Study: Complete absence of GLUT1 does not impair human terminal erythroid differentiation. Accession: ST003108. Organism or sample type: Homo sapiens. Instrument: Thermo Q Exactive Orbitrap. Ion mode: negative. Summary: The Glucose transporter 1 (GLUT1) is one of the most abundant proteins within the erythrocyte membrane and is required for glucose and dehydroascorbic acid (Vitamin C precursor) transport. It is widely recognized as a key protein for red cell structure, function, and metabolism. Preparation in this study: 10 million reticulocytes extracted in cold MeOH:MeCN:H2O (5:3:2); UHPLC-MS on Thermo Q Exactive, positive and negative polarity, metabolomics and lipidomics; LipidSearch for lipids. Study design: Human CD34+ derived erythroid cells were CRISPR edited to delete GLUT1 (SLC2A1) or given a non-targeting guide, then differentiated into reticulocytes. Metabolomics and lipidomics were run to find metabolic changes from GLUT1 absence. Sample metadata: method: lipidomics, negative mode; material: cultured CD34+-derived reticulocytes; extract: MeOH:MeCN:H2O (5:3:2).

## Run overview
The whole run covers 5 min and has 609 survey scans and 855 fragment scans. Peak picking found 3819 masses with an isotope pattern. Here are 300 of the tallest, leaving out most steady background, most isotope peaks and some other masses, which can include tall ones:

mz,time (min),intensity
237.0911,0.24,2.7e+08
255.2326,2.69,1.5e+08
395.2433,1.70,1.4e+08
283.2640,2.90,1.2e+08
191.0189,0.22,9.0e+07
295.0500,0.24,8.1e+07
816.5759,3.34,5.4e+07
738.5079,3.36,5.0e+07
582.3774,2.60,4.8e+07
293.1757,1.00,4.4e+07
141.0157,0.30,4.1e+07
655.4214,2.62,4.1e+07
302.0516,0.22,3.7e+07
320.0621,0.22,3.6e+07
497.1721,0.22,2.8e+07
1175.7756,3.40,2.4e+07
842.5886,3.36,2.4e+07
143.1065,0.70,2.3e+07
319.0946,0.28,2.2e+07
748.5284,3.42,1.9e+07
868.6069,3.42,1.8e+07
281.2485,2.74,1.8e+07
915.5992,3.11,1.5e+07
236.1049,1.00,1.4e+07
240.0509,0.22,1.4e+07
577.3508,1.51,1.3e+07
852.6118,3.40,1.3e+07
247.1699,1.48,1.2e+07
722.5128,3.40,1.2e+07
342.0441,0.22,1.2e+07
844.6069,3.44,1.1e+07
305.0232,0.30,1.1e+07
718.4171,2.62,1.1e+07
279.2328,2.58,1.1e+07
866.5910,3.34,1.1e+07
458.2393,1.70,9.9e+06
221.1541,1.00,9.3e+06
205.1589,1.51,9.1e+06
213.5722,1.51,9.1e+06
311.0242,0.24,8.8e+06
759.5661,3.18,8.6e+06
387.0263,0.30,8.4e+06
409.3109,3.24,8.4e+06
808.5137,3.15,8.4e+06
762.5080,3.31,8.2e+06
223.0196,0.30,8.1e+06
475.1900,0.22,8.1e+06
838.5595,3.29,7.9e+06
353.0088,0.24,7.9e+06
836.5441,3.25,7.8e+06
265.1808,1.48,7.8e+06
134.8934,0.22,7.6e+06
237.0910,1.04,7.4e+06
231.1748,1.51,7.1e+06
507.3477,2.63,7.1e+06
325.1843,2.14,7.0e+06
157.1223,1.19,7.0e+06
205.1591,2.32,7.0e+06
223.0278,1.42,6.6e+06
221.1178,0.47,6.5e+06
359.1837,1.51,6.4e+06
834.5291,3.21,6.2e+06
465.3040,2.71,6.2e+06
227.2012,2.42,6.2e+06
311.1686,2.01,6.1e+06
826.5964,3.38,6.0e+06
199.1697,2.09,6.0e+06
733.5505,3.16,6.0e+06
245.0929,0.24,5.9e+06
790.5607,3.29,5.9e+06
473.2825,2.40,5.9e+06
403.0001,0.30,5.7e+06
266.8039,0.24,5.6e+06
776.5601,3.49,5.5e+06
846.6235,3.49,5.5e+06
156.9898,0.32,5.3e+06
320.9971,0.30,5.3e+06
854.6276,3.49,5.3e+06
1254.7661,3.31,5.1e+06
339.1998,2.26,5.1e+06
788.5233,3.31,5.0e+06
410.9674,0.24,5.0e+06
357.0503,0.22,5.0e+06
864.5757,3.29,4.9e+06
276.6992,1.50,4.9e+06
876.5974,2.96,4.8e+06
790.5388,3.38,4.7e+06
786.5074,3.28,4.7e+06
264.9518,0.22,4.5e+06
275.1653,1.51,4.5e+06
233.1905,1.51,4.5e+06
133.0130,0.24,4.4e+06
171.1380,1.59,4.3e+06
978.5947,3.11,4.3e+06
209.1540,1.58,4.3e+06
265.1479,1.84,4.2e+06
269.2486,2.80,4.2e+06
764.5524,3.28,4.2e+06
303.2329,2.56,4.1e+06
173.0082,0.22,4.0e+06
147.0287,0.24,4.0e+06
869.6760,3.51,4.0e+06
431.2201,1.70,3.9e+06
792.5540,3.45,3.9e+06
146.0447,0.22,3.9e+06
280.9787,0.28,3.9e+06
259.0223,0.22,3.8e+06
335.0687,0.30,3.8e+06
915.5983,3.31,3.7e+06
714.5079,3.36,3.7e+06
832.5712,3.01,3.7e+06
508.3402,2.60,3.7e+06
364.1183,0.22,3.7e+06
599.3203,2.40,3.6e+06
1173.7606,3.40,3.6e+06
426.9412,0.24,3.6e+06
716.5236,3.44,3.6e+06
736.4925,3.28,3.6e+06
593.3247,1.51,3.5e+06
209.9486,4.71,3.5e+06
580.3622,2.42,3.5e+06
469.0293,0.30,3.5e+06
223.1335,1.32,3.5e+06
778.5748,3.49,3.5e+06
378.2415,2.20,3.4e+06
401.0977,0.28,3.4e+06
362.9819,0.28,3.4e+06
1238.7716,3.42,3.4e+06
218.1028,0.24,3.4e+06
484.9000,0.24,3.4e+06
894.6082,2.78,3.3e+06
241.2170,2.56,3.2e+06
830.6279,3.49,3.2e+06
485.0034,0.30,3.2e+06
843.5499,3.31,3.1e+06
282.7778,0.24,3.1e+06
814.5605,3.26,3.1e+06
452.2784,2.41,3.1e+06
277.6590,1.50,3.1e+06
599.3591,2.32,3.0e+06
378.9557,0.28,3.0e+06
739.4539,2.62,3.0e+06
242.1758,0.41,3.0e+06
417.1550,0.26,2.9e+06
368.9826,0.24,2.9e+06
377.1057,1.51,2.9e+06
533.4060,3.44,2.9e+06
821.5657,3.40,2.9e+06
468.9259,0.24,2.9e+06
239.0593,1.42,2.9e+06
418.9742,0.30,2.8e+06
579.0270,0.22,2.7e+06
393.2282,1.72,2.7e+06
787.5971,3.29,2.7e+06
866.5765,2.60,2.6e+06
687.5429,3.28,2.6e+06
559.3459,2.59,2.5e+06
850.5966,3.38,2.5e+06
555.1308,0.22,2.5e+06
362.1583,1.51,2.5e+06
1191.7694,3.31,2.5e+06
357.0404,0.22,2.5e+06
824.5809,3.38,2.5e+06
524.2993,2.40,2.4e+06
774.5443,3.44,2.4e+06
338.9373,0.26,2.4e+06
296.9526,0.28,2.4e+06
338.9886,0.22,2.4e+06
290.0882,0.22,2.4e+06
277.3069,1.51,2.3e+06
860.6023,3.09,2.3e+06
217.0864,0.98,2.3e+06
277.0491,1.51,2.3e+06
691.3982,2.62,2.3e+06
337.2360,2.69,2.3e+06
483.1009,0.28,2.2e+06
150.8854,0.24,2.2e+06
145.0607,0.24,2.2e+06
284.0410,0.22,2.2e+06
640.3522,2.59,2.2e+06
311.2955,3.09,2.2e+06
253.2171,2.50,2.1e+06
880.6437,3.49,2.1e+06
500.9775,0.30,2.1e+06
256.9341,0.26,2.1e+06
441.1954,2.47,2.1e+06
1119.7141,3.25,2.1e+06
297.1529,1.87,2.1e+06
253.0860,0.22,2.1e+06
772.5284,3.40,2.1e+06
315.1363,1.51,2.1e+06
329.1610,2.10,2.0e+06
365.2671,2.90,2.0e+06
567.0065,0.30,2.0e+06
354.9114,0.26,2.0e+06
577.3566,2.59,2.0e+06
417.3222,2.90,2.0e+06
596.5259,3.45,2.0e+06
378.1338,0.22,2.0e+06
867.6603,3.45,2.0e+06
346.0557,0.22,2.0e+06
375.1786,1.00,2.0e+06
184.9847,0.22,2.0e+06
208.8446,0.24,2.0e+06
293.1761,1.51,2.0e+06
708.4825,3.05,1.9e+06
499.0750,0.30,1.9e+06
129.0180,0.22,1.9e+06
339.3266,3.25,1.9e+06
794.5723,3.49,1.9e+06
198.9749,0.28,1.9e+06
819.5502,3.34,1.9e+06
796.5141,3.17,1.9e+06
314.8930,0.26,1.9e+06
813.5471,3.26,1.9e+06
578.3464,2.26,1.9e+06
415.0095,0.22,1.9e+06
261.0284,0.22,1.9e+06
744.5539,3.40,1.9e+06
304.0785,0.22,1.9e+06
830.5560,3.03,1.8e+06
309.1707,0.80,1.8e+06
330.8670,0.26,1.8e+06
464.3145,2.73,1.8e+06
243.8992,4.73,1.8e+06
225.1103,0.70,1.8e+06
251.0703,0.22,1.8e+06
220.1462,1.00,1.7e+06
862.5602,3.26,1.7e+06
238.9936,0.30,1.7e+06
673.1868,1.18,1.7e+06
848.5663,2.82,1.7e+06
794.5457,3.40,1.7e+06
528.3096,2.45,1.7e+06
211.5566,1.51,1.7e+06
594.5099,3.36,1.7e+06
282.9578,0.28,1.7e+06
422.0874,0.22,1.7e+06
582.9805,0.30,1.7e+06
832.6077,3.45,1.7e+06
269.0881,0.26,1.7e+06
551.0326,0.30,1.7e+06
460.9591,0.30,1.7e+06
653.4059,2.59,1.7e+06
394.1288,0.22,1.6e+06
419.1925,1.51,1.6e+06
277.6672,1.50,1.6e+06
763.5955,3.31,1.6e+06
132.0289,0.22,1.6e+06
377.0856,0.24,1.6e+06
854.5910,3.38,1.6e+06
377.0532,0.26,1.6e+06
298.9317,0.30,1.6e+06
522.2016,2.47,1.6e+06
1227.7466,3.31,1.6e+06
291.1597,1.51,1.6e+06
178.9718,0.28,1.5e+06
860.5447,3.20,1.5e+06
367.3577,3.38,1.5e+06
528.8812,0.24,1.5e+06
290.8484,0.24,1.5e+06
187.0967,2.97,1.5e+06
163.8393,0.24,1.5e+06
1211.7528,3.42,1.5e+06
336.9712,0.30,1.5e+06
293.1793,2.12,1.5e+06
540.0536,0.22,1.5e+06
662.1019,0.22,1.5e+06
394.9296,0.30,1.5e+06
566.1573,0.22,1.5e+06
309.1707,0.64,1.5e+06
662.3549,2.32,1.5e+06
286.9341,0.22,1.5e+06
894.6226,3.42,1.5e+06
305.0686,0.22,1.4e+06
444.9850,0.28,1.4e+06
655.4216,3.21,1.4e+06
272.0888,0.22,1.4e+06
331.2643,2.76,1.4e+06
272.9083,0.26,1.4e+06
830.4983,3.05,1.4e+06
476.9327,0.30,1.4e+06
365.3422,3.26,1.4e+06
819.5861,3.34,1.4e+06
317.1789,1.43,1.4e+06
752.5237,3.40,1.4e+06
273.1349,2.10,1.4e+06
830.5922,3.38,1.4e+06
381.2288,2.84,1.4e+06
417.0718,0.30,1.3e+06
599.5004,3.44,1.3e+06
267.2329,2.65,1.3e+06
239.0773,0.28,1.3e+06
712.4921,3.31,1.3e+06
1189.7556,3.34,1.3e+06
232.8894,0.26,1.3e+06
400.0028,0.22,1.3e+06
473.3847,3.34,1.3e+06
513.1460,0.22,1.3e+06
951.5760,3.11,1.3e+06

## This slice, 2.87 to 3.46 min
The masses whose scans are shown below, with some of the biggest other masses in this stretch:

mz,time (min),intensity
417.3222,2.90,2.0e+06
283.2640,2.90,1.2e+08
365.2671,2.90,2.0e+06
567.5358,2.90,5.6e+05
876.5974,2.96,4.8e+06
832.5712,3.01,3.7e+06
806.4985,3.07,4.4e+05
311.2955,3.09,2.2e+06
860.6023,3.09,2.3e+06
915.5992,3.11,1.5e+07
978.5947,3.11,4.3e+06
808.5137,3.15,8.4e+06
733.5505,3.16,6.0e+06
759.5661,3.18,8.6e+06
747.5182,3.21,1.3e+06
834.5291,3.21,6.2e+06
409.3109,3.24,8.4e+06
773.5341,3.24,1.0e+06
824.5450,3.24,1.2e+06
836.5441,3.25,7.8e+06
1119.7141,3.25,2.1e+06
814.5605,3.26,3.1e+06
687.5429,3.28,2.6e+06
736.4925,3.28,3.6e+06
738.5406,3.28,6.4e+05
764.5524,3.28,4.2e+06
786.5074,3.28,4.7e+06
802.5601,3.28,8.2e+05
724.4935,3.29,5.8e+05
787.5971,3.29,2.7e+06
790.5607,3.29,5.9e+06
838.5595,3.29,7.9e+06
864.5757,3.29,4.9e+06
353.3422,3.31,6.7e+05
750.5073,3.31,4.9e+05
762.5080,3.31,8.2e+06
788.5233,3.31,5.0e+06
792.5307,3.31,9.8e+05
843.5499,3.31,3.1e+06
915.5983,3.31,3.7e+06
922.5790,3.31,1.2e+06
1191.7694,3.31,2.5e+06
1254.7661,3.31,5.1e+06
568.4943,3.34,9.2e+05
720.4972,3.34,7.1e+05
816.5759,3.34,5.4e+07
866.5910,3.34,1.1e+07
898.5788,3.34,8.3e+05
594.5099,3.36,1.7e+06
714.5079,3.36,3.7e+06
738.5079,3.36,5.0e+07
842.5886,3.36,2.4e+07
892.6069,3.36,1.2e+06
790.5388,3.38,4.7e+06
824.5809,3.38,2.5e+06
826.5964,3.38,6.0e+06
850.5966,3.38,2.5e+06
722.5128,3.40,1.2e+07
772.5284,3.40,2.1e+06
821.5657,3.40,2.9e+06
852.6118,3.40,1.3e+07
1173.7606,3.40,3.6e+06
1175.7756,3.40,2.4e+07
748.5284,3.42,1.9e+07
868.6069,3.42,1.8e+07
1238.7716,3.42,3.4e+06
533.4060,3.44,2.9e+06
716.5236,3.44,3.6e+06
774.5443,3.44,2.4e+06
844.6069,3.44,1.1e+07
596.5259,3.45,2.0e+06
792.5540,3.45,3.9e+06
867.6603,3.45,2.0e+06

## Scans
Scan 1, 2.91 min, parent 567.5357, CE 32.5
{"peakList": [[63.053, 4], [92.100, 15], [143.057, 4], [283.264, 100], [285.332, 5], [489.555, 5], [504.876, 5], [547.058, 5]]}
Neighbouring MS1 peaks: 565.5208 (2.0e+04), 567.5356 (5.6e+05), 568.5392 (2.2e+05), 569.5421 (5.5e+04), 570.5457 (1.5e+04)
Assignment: The ion is C36H71O4-. Confidence 0.97.
Assigned peaks: m/z 283.264 C18H35O2-

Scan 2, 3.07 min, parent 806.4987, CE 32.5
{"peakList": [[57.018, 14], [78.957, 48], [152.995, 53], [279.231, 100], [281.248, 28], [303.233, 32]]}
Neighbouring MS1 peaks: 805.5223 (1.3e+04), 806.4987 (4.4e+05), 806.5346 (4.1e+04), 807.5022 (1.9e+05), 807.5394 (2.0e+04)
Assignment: Likely formula C44H74NO10P ([M-H]-, ion C44H73NO10P-). Confidence 0.94.
Assigned peaks: m/z 152.995 C3H6O5P-; m/z 279.231 C18H31O2-; m/z 281.248 C18H33O2-

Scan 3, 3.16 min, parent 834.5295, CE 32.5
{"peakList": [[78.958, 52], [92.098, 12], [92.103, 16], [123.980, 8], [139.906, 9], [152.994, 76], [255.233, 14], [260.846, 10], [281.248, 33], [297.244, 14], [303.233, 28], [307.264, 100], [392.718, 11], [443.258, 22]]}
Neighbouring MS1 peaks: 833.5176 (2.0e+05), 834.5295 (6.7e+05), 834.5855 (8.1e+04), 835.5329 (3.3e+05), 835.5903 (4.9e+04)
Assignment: Likely formula C46H78NO10P ([M-H]-, ion C46H77NO10P-). Confidence 0.95.
Assigned peaks: m/z 123.980 CH3NO4P-; m/z 152.994 C3H6O5P-; m/z 255.233 C16H31O2-; m/z 281.248 C18H33O2-; m/z 297.244 C21H31N-•; m/z 307.264 C20H35O2-; m/z 443.258 C30H35O3-

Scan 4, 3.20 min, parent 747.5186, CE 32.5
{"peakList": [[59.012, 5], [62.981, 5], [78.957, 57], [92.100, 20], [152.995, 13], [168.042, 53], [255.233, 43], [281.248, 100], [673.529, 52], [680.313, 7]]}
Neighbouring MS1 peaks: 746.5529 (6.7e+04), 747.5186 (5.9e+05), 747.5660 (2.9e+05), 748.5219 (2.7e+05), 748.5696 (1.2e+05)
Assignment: [M-H]- of PG 16:0_18:1, C40H77O10P (rule-based lipid annotation).
Assigned peaks: m/z 152.995 C3H6O5P-; m/z 168.042 C8H8O4-•; m/z 255.233 C16H31O2-; m/z 281.248 C18H33O2-

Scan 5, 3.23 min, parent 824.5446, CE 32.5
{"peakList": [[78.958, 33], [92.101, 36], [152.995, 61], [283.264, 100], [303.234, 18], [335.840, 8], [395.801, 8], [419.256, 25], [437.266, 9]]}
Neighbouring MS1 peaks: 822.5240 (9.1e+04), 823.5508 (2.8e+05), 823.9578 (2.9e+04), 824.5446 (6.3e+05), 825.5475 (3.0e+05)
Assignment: Lipid PS 39:4 (C45H80NO10P, [M-H]-); chains and positions are not fixed. Confidence 0.95.
Assigned peaks: m/z 152.995 C3H6O5P-; m/z 283.264 C18H35O2-; m/z 437.266 C21H42O7P-

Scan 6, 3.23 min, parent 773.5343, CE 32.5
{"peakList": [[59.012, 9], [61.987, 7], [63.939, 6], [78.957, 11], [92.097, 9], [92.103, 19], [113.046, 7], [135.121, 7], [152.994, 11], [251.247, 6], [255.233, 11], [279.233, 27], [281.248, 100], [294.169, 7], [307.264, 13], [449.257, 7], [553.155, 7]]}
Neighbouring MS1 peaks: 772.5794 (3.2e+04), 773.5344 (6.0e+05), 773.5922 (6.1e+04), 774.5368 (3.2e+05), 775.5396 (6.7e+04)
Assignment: Lipid: PG 18:1_18:1 (C42H79O10P, [M-H]-).
Assigned peaks: m/z 152.994 C3H6O5P-; m/z 279.233 C18H31O2-; m/z 281.248 C18H33O2-

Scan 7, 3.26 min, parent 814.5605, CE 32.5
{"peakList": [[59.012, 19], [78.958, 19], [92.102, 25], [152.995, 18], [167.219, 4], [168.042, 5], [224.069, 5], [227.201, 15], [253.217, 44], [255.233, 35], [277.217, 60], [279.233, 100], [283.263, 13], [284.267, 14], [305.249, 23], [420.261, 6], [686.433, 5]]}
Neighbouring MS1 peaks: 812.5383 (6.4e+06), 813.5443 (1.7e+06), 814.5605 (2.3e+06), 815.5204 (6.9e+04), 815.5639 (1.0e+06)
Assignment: Likely the lipid PC 34:3 (C42H78NO8P, [M+CH3COO]-). Confidence 0.86.
Assigned peaks: m/z 152.995 C3H6O5P-; m/z 168.042 C4H11NO4P-; m/z 224.069 C7H15NO5P-; m/z 227.201 C14H27O2-; m/z 253.217 C16H29O2-; m/z 277.217 C18H29O2-; m/z 283.263 C18H35O2-

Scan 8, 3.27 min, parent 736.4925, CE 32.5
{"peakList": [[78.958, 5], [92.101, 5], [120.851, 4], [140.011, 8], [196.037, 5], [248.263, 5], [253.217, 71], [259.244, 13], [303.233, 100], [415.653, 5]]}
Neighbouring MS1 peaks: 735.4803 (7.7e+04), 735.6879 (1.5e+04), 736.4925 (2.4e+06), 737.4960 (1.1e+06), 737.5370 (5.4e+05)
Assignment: [M-H]- of PE 16:1_20:4, C41H72NO8P (rule-based lipid annotation).
Assigned peaks: m/z 140.011 C2H7NO4P-; m/z 196.037 C5H11NO5P-; m/z 253.217 C16H29O2-

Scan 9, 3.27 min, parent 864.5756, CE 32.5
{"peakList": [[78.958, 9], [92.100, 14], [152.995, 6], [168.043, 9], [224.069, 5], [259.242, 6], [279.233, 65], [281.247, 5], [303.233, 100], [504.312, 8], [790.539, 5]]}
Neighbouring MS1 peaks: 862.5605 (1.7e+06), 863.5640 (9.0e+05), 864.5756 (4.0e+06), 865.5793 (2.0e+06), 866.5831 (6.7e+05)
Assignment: Level 3: PC 18:2_20:4 | C46H80NO8P | [M+CH3COO]-.
Assigned peaks: m/z 152.995 C3H6O5P-; m/z 168.043 C4H11NO4P-; m/z 224.069 C7H15NO5P-; m/z 259.242 C19H31-; m/z 279.233 C18H31O2-; m/z 281.247 C18H33O2-; m/z 303.233 C20H31O2-; m/z 790.539 C45H77NO8P- (C3H6O2 lost)

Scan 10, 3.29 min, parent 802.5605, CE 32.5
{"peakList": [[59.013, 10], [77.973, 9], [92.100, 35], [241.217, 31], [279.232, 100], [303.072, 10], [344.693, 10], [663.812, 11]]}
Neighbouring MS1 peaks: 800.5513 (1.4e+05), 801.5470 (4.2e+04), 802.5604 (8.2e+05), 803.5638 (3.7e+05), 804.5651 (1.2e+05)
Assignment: Likely formula C42H80NO8P ([M+HCOO]-, ion C43H81NO10P-). Confidence 0.87.
Assigned peaks: m/z 241.217 C15H29O2-; m/z 279.232 C18H31O2-

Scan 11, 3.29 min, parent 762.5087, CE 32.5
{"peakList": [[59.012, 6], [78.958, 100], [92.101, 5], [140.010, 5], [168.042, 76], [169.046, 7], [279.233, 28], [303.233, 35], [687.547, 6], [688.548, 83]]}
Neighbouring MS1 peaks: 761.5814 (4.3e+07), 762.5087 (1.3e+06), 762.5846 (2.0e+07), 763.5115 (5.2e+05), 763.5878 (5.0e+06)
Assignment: Ion formula probably C43H73NO8P-. Much of the strong signal is not assigned to this ion. The spectrum may be mixed.

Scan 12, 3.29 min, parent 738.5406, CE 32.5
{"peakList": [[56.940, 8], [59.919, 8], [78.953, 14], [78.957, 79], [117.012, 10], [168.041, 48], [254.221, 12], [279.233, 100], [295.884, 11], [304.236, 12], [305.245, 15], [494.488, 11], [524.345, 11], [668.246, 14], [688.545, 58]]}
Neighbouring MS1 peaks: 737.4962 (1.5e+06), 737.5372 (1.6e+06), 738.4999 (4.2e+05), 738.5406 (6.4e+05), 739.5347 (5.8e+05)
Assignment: The ion is C42H77NO7P-. A better scan would help confirm this.

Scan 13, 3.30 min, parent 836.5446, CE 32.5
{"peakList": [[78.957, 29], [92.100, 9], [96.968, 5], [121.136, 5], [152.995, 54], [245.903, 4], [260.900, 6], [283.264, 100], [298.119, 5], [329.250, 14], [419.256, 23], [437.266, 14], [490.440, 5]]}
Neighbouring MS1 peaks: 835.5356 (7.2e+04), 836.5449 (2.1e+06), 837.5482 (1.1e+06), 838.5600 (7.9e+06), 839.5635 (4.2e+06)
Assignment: Elutes with scan 7, and together they fit one molecule, C42H78NO8P, as [M+CH3COO]- there and [M-H+CH3COONa]- here. So this ion is probably C44H80NNaO10P-.
Assigned peaks: m/z 96.968 H2O4P-; m/z 283.264 C18H35O2-; m/z 490.440 C35H56N-

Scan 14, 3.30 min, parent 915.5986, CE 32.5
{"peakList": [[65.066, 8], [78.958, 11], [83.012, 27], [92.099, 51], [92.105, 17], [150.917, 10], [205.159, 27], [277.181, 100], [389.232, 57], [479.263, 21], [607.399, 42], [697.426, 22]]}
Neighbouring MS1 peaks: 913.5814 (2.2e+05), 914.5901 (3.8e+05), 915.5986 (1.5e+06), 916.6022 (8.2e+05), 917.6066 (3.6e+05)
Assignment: [M-H]- of C56H84O10; best candidate, uncertain: CC(C)(C)c1cc(CCC(=O)OCC(CO)(COC(=O)CCc2cc(C(C)(C)C)c(O)c(C(C)(C)C)c2)COC(=O)CCc2cc(C(C)(C)C)c(O)c(C(C)(C)C)c2)cc(C(C)(C)C)c1O. Confidence 0.58. Likely class: Benzene and substituted derivatives.
Assigned peaks: m/z 205.159 C14H21O-; m/z 277.181 C17H25O3-; m/z 389.232 C23H33O5-; m/z 479.263 C26H39O8-; m/z 607.399 C38H55O6-
Structure candidates for C56H84O10 [M-H]-, most likely first: CC(C)(C)c1cc(CCC(=O)OCC(CO)(COC(=O)CCc2cc(C(C)(C)C)c(O)c(C(C)(C)C)c2)COC(=O)CCc2cc(C(C)(C)C)c(O)c(C(C)(C)C)c2)cc(C(C)(C)C)c1O (0.58); not listed (0.42)

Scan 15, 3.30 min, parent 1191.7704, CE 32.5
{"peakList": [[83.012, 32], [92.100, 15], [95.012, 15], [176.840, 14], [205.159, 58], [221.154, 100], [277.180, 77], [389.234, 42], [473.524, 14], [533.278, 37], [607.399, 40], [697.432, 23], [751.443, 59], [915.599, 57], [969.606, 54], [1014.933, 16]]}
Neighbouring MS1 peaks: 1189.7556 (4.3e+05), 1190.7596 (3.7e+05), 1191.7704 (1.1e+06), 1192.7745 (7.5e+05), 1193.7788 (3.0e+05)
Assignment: Ion formula probably C73H107O13-. Confidence 0.57.
Assigned peaks: m/z 205.159 C14H21O-; m/z 221.154 C14H21O2-; m/z 277.180 C17H25O3-; m/z 697.432 C41H61O9-; m/z 915.599 C56H83O10-; m/z 969.606 C59H85O11-

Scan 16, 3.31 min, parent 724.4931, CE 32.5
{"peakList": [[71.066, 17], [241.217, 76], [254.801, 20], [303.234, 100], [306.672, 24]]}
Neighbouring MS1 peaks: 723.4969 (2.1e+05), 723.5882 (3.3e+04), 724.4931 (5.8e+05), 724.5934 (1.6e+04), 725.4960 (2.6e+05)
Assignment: Ion formula probably C40H71NO8P-.

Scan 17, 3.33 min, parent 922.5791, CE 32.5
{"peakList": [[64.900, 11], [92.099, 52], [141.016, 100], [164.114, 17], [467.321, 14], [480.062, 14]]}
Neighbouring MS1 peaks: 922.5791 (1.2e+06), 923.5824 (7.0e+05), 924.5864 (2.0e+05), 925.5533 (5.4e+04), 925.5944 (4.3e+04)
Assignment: Ion formula probably C48H86NNaO12P-. Another ion of the same compound would help confirm this. Confidence 0.67.
Assigned peaks: m/z 141.016 C4H6NaO4-; m/z 467.321 C23H47O9-

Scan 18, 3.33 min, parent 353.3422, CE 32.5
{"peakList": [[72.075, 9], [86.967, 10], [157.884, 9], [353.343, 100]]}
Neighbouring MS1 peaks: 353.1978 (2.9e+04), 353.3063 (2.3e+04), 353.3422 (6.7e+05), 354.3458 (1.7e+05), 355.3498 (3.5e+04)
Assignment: Ion formula probably C23H45O2-.

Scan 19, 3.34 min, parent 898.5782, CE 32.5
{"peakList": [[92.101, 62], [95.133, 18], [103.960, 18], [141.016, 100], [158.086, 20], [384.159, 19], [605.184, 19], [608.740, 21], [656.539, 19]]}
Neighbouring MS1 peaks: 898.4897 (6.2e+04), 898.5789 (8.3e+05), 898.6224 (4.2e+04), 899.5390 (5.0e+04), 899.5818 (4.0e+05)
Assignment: Ion formula probably C46H86NNaO12P-. Another ion of the same compound would help confirm this. Confidence 0.84.
Assigned peaks: m/z 141.016 C4H6NaO4-; m/z 384.159 C25H22NO3-; m/z 656.539 C45H70NO2-

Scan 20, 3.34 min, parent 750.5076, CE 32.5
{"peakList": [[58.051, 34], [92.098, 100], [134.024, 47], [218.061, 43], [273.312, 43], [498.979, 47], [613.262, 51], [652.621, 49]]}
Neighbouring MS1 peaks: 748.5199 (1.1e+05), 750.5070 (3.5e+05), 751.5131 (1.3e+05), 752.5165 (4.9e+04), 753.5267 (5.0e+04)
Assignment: Ion formula probably C42H73NO8P-. Much of the strong signal is not assigned to this ion.

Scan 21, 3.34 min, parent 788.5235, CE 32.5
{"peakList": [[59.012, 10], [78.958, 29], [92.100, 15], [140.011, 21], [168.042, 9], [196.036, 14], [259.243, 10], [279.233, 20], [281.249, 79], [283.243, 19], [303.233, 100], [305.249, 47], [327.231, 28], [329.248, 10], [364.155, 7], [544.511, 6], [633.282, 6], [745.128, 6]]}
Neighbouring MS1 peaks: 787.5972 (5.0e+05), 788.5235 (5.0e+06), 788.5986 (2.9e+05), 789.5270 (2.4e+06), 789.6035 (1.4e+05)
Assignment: phosphatidylethanolamine; PE 40:7; C45H76NO8P; [M-H]-.
Assigned peaks: m/z 140.011 C2H7NO4P-; m/z 168.042 C4H11NO4P-; m/z 196.036 C9H8O5-•; m/z 279.233 C18H31O2-; m/z 281.249 C18H33O2-; m/z 303.233 C20H31O2-; m/z 327.231 C22H31O2-; m/z 329.248 C22H33O2-; m/z 364.155 C22H22NO4-

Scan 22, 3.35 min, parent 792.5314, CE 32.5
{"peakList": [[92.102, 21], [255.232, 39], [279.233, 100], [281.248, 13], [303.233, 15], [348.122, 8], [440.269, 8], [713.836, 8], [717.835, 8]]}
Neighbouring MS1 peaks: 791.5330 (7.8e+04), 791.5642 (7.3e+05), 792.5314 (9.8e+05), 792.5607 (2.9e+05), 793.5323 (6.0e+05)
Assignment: Elutes with scan 10, and the two masses fit one molecule, C42H80NO8P, as [M+HCOO]- there and [M+Cl]- here. Tentatively the lipid PC 34:2 (C42H80NO8P, [M+Cl]-). Confidence 0.52.
Assigned peaks: m/z 255.232 C16H31O2-; m/z 281.248 C18H33O2-; m/z 303.233 C20H31O2-; m/z 440.269 C21H44ClNO4P-

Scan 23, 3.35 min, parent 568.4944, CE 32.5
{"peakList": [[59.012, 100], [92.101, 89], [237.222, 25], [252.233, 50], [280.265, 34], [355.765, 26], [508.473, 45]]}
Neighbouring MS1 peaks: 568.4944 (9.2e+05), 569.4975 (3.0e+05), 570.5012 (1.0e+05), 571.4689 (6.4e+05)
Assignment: The ion is C34H66NO5-.

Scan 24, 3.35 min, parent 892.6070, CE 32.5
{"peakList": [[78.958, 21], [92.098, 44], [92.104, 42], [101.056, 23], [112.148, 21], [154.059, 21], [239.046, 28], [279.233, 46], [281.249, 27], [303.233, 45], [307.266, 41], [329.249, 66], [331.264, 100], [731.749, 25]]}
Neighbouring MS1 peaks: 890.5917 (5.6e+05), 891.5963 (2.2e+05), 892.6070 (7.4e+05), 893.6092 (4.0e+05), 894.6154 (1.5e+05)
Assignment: Ion formula probably C50H87NO10P-.

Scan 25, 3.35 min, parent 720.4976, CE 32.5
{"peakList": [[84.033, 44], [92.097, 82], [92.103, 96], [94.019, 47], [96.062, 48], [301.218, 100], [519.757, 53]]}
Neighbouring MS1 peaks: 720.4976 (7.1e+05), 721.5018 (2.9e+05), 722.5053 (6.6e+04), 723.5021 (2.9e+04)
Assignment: Tentatively the lipid PE O-36:6 (C41H72NO7P, [M-H]-). Much of the strong signal is not assigned to this ion.

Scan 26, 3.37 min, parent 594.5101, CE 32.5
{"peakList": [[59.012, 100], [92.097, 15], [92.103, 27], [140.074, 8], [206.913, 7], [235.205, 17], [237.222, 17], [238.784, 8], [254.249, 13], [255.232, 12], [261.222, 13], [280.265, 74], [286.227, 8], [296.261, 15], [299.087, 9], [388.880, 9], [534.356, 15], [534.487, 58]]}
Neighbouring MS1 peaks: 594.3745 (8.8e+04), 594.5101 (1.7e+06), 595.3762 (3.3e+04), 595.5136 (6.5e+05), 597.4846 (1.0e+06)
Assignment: Ion formula probably C36H68NO5-. A better scan would help confirm this.

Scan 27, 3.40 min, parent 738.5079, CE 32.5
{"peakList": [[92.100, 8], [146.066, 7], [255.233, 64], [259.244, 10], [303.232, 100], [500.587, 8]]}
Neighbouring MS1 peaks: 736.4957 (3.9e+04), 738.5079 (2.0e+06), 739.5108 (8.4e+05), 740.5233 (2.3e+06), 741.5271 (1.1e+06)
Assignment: Likely formula C41H74NO8P ([M-H]-, ion C41H73NO8P-). Confidence 0.98. Likely class: Glycerophospholipids.
Assigned peaks: m/z 255.233 C16H31O2-; m/z 303.232 C20H31O2-

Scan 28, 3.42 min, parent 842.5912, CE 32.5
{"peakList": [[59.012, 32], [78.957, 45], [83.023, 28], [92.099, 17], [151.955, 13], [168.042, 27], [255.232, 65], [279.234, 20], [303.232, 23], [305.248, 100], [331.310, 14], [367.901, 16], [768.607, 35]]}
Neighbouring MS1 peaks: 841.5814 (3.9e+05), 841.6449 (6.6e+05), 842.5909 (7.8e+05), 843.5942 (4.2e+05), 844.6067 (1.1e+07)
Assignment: Likely formula C45H84NO8P ([M+HCOO]-, ion C46H85NO10P-).

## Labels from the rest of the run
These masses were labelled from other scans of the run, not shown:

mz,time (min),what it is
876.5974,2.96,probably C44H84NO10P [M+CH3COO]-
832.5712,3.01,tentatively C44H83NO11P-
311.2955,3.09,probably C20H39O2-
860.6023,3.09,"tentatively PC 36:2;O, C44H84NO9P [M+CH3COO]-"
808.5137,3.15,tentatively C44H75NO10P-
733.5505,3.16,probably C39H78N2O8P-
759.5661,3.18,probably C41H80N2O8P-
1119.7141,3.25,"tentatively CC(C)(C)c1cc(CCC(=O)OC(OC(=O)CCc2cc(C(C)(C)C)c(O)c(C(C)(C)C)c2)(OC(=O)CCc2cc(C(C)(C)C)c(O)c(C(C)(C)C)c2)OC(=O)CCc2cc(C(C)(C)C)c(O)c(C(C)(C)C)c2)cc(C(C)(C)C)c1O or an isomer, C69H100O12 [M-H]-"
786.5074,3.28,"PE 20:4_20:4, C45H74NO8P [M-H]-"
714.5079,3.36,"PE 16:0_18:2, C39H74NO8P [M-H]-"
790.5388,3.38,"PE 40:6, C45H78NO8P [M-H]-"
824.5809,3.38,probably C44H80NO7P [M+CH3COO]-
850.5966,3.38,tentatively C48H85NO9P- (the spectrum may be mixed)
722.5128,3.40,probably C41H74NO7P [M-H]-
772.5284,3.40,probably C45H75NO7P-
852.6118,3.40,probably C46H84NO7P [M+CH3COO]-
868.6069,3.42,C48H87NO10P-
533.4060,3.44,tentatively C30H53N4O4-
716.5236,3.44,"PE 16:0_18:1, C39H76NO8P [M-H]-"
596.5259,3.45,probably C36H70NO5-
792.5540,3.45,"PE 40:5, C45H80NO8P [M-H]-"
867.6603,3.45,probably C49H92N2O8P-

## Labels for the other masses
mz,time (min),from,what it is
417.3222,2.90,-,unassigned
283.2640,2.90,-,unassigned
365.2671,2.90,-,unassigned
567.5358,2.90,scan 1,C36H71O4-
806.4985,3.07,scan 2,probably C44H74NO10P [M-H]-
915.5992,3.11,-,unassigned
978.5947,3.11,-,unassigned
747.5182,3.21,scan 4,"PG 16:0_18:1 or its isomer BMP, C40H77O10P [M-H]-"
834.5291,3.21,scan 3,probably C46H78NO10P [M-H]-
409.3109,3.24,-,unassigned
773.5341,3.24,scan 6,"PG 18:1_18:1 or its isomer BMP, C42H79O10P [M-H]-"
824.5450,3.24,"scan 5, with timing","PS 39:4, C45H80NO10P [M-H]-, though it may just be [M-H+HCOONa]- of the molecule that gives 802.5601 (C42H80NO8P)"
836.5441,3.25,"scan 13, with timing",probably [M-H+CH3COONa]- of the molecule that gives 814.5605 (likely PC 34:3)
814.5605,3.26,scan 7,"likely PC 34:3, C42H78NO8P [M+CH3COO]-"
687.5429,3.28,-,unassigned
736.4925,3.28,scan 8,"PE 16:1_20:4, C41H72NO8P [M-H]-"
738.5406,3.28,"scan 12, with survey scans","probably an isotope peak of 737.5370, and not the ion that its scan alone suggests"
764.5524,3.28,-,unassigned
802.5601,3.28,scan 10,probably C42H80NO8P [M+HCOO]-
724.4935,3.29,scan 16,tentatively C40H71NO8P-
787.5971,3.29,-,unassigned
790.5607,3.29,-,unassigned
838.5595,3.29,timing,probably [M-H+CH3COONa]- of the molecule that gives 792.5307 (tentatively PC 34:2)
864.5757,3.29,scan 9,"PC 18:2_20:4, C46H80NO8P [M+CH3COO]-"
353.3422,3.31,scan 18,tentatively C23H45O2-
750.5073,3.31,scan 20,tentatively C42H73NO8P- (the spectrum may be mixed)
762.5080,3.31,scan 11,tentatively C43H73NO8P- (the spectrum may be mixed)
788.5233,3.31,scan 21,"PE 40:7, C45H76NO8P [M-H]-"
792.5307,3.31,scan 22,"tentatively PC 34:2, C42H80NO8P [M+Cl]-"
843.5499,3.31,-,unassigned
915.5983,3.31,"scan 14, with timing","tentatively CC(C)(C)c1cc(CCC(=O)OCC(CO)(COC(=O)CCc2cc(C(C)(C)C)c(O)c(C(C)(C)C)c2)COC(=O)CCc2cc(C(C)(C)C)c(O)c(C(C)(C)C)c2)cc(C(C)(C)C)c1O, C56H84O10 [M-H]-, usually a lab contaminant, though it may just be an in-source fragment of the molecule that gives 1191.7694 (tentatively C73H107O13-)"
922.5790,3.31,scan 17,tentatively C48H86NNaO12P-
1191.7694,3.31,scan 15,tentatively C73H107O13-
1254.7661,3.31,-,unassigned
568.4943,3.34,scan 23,probably C34H66NO5-
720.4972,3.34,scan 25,"tentatively PE O-36:6, C41H72NO7P [M-H]- (the spectrum may be mixed)"
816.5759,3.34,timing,probably [M+CH3COO]- of the molecule that gives 792.5307 (tentatively PC 34:2)
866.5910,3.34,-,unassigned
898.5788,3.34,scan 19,tentatively C46H86NNaO12P-
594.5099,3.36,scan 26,tentatively C36H68NO5-
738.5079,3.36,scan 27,probably C41H74NO8P [M-H]-
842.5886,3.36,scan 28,probably C45H84NO8P [M+HCOO]-
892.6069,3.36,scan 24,tentatively C50H87NO10P-
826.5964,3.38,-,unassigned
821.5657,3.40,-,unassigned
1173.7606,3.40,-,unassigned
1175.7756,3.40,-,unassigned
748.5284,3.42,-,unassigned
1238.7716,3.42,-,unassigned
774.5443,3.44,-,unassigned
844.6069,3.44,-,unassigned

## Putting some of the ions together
- At 3.26 min, 2 masses probably come from one molecule, likely PC 34:3 (C42H78NO8P): 814.5605 [M+CH3COO]- and 836.5441 [M-H+CH3COONa]-.
- At 3.31 min, 3 masses probably come from one molecule, tentatively PC 34:2 (C42H80NO8P): 792.5307 [M+Cl]-, 816.5759 [M+CH3COO]- and 838.5595 [M-H+CH3COONa]-.